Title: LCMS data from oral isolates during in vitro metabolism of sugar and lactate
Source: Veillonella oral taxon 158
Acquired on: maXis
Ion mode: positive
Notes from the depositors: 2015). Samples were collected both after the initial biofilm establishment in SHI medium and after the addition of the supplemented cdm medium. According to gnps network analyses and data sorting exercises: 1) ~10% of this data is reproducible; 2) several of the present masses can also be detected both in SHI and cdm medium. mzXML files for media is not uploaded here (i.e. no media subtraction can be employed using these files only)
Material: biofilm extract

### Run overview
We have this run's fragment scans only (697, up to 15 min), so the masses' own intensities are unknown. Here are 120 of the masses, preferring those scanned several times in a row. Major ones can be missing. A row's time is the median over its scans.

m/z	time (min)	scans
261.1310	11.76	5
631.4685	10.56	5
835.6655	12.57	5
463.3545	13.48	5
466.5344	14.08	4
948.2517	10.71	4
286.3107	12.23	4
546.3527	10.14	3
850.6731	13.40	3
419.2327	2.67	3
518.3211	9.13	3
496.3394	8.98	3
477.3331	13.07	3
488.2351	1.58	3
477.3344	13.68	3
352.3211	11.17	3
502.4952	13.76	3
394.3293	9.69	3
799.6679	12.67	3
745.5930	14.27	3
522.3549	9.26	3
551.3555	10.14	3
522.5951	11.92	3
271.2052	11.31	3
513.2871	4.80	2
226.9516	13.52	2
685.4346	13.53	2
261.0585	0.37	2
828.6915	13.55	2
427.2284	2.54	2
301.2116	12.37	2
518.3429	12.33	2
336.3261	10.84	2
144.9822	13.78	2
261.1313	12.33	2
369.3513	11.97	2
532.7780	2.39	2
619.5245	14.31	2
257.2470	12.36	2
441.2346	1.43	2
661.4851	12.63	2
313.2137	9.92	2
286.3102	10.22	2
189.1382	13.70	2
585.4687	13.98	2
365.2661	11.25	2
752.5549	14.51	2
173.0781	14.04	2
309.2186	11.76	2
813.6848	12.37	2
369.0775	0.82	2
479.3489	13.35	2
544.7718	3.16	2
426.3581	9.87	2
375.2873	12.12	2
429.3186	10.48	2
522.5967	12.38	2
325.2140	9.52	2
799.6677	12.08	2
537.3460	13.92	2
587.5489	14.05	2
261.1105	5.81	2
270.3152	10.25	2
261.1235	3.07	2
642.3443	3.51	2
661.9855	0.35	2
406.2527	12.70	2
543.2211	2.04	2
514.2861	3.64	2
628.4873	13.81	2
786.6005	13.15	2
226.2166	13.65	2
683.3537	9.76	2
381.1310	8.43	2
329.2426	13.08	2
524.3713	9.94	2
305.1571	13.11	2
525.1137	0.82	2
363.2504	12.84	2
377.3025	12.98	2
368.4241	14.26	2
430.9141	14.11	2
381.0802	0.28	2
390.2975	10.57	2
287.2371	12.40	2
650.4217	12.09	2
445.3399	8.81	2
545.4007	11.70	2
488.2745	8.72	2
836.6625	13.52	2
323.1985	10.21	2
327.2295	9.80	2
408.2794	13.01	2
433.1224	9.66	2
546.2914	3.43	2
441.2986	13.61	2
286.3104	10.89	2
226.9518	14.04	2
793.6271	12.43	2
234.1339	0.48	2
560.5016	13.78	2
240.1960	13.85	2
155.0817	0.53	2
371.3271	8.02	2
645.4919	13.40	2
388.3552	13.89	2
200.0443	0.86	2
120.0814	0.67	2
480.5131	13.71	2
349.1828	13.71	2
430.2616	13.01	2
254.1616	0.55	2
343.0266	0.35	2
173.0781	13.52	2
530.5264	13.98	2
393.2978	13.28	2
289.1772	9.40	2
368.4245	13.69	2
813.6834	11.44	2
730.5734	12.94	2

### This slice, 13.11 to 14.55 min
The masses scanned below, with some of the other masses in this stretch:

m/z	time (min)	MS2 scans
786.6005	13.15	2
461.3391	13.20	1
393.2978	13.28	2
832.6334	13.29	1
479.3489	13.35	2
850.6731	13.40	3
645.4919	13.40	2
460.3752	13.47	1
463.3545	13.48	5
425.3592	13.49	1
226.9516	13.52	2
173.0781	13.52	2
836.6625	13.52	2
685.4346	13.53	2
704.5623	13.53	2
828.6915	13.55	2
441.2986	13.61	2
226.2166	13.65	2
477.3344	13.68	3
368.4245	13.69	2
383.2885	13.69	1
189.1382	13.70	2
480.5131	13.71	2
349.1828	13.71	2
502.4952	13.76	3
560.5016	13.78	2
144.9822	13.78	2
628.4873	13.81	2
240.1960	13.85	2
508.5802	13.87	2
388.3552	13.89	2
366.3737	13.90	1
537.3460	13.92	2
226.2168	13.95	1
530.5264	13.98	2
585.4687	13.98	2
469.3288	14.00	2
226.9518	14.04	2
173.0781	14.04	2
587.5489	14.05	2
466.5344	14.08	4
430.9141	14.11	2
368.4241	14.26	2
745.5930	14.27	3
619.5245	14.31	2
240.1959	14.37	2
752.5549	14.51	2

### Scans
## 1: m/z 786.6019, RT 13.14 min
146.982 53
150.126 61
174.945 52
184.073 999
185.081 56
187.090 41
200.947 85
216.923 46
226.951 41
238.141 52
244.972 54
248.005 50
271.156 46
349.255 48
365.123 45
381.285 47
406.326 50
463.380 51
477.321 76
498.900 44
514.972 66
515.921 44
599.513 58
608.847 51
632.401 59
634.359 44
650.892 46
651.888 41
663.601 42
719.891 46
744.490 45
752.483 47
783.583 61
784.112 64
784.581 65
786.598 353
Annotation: Tentative composition C44H85NO8P+. Estimated probability 0.75.
Annotated peaks: 146.982 C4H4O4P+; 150.126 C10H16N+; 184.073 C5H15NO4P+; 185.081 C9H13O4+; 463.380 C29H51O4+; 599.513 C36H72O4P+; 786.598 C44H85NO8P+ precursor

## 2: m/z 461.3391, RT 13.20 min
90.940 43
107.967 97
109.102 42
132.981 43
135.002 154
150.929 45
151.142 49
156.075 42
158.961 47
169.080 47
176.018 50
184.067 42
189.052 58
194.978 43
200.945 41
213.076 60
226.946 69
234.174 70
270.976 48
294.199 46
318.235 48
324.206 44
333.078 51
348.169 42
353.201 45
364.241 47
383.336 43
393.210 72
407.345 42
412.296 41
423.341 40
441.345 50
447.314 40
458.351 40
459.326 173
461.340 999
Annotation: Low-mass fragments fit 109.102 C8H13+. No formula scored well. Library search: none.

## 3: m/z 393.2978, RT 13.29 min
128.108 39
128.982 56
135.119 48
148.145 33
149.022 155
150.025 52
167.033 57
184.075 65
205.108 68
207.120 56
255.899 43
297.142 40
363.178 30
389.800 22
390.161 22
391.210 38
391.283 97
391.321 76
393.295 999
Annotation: Low-mass fragments fit 148.145 C6H18N3O+, 128.108 C7H14NO+. No formula scored well. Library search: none.

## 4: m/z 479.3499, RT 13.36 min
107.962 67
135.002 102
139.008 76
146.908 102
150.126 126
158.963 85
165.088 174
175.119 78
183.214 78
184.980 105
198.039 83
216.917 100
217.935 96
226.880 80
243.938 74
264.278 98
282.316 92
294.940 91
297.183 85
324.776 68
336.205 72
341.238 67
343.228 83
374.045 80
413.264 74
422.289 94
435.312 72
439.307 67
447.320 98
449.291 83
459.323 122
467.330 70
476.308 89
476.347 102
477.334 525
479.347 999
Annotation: Neutral losses: CH4O to 447.320. Candidate ion formulas, none certain: C27H47N2O5+, score 0.10. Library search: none.

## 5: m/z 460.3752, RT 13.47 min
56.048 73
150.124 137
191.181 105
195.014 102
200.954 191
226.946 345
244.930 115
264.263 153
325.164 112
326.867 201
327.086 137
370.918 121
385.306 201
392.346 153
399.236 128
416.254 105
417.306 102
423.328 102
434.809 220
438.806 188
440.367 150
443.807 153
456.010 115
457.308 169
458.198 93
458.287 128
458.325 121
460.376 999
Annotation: Neutral losses: HF to 440.367. Low-mass fragments fit 56.048 C3H6N+. No formula scored well. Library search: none.

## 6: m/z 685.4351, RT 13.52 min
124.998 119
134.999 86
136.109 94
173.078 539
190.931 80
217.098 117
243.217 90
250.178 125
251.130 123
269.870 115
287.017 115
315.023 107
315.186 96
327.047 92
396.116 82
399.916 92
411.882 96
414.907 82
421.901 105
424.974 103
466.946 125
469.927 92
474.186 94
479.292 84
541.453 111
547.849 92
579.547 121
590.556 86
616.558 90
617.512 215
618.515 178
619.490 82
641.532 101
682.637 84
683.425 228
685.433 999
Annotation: Tentative composition C42H63NaO4P+. Another ion of the same compound would help confirm this.

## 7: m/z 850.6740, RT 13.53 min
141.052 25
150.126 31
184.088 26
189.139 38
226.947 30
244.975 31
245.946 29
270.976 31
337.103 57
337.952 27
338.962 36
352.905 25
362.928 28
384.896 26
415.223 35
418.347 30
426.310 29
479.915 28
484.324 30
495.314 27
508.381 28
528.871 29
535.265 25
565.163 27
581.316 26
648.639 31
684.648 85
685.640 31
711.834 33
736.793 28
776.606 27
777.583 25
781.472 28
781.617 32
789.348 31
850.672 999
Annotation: Tentative composition C48H93NNaO9+. Another ion of the same compound would help confirm this.

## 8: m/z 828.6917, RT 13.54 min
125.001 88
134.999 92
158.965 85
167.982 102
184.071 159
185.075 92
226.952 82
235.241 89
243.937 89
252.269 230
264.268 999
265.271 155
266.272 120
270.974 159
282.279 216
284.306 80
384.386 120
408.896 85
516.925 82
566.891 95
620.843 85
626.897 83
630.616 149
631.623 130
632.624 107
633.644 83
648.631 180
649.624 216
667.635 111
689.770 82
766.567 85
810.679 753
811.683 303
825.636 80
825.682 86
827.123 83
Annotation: Likely the lipid HexCer 42:1;O3 (C48H93NO9, [M+H]+). Estimated probability 0.75.
Annotated peaks: 235.241 C17H31+; 252.269 C17H34N+; 264.268 C18H34N+; 282.279 C18H36NO+; 384.386 C24H50NO2+; 630.616 C42H80NO2+; 648.631 C42H82NO3+; 649.624 C46H81O+; 667.635 C46H83O2+; 810.679 C48H92NO8+ (loss of H2O)

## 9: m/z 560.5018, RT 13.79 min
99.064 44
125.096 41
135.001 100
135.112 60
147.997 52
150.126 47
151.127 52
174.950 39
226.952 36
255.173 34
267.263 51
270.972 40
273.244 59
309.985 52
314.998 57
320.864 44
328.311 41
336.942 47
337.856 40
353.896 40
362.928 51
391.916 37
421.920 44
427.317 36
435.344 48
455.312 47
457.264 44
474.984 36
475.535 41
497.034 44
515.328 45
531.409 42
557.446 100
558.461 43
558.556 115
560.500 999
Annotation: Ion formula C34H67NNaO3+; adduct and structure open. Another ion of the same compound would help confirm this.

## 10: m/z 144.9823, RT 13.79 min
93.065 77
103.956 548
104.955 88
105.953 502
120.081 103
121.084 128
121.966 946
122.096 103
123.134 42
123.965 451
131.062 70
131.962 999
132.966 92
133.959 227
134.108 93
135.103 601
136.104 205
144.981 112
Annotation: Reads as inorganic or metal-containing ion. Estimated probability 0.80.

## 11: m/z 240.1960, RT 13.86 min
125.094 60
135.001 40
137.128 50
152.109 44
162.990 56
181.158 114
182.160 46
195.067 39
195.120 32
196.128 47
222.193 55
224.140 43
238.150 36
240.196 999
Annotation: Tentative composition C14H26NO2+. A better scan would help confirm this.

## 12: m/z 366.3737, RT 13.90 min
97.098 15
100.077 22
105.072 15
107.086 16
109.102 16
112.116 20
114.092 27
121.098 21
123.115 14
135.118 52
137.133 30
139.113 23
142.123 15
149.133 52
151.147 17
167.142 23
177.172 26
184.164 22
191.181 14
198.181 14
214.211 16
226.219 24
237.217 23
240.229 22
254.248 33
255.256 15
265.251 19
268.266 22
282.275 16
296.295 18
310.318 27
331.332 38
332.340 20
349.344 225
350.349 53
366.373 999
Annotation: Tentative composition C24H48NO+. Estimated probability 0.60.
Annotated peaks: 100.077 C5H10NO+; 107.086 C8H11+; 109.102 C8H13+; 114.092 C6H12NO+; 123.115 C9H15+; 135.118 C10H15+; 137.133 C10H17+; 139.113 C9H15O+; 142.123 C8H16NO+; 149.133 C11H17+; 151.147 C11H19+; 167.142 C11H19O+; 226.219 C14H28NO+; 240.229 C15H30NO+; 254.248 C16H32NO+; 265.251 C18H33O+; 268.266 C17H34NO+ (loss of C7H14); 296.295 C19H38NO+ (loss of C5H10); 331.332 C24H43+ (loss of H2O + NH3); 349.344 C24H45O+ (loss of NH3); 366.373 C24H48NO+ precursor

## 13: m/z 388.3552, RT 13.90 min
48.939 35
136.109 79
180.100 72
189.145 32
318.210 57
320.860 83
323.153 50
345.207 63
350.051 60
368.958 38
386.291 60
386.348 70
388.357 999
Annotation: Tentative composition C24H47NNaO+. Another ion of the same compound would help confirm this.

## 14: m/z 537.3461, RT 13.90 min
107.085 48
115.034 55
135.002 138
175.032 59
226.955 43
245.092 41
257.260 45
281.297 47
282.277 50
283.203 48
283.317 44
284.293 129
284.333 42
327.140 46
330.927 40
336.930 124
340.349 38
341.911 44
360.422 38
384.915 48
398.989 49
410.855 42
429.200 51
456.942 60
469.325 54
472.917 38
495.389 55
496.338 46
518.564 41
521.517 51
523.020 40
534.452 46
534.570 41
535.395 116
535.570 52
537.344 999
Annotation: Tentative composition C28H50NaO8+. The call may need more than this one scan.

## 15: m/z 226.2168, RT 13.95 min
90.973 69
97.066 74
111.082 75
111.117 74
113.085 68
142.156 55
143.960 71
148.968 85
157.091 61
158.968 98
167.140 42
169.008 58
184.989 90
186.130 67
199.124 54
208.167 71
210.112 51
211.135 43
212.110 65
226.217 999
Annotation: Tentative composition C14H28NO+. A better scan would help confirm this.

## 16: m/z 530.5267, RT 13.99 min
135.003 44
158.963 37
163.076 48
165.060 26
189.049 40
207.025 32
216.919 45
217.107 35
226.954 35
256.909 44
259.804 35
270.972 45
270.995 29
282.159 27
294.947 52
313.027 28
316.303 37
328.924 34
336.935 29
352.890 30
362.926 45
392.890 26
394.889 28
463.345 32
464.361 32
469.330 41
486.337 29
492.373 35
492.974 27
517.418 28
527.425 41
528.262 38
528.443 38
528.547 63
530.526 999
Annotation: Tentative composition C34H69NNaO+. Another ion of the same compound would help confirm this.

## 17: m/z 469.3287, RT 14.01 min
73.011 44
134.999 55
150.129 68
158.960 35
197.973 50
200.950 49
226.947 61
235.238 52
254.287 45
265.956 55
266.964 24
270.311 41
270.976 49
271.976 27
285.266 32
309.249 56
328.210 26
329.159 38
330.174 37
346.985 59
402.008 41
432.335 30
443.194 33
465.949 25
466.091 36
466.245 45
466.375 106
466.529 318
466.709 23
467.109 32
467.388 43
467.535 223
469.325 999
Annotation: Tentative composition C28H46NaO4+. Another ion of the same compound would help confirm this.

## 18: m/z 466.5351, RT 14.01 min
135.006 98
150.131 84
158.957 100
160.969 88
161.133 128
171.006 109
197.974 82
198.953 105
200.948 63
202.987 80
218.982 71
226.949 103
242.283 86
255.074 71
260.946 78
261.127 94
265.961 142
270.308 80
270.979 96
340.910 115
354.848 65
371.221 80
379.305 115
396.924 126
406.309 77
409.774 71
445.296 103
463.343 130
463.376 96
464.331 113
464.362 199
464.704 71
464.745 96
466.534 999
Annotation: Tentative composition C32H68N+. A better scan would help confirm this.

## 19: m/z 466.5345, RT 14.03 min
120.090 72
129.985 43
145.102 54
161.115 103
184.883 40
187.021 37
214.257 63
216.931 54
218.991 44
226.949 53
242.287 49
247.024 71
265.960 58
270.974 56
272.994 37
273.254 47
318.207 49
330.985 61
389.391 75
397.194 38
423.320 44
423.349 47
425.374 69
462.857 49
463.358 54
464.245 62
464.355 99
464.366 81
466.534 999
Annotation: Tentative composition C32H68N+. A better scan would help confirm this.

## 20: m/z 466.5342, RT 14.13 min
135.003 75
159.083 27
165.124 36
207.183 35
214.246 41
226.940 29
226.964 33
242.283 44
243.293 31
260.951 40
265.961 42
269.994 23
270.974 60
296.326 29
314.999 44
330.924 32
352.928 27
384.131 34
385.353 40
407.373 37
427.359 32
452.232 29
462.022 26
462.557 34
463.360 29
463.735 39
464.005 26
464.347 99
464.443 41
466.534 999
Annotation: Tentative composition C32H68N+. A better scan would help confirm this.

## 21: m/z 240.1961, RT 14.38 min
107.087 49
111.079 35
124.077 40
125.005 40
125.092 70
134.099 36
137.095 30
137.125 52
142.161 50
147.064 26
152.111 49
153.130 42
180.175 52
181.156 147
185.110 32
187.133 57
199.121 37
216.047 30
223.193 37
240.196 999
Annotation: Tentative composition C14H26NO2+. A better scan would help confirm this.

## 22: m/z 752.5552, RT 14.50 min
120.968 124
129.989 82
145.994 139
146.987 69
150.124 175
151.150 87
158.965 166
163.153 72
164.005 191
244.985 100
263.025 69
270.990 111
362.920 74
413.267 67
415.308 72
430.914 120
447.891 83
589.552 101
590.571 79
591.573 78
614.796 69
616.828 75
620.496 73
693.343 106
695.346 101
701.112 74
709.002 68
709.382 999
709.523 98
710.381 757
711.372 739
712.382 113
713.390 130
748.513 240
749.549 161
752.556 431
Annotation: Tentative composition C41H80NNaO7P+. Another ion of the same compound would help confirm this. Much of the strong signal is not assigned to this ion.

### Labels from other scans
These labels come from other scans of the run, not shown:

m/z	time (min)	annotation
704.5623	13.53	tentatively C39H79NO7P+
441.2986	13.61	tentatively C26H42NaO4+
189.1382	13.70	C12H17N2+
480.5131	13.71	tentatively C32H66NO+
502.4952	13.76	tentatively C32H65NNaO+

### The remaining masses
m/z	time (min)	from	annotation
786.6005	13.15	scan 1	tentatively C44H85NO8P+
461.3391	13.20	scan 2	not assigned
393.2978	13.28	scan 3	not assigned
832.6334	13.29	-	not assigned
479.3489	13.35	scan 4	not assigned
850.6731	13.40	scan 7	tentatively C48H93NNaO9+
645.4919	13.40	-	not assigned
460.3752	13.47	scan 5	not assigned
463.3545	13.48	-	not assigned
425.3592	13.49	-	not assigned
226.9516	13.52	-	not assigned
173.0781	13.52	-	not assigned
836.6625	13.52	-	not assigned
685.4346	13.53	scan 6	tentatively C42H63NaO4P+
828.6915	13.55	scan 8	likely HexCer 42:1;O3, C48H93NO9 [M+H]+
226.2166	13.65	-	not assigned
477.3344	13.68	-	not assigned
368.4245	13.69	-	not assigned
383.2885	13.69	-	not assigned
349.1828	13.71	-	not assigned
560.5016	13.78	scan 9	probably C34H67NNaO3+
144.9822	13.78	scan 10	probably an inorganic or metal-containing ion
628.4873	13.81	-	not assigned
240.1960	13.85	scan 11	tentatively C14H26NO2+
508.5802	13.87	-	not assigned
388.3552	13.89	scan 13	tentatively C24H47NNaO+
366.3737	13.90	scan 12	tentatively C24H48NO+
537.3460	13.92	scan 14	tentatively C28H50NaO8+
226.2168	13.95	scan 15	tentatively C14H28NO+
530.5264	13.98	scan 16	tentatively C34H69NNaO+
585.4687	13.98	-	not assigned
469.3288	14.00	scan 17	tentatively C28H46NaO4+
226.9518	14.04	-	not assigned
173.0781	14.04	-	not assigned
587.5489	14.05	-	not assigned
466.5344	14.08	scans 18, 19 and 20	tentatively C32H68N+
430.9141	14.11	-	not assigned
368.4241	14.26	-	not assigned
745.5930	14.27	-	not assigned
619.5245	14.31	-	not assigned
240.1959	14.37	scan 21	tentatively C14H26NO2+
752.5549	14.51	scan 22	tentatively C41H80NNaO7P+ (the spectrum may be mixed)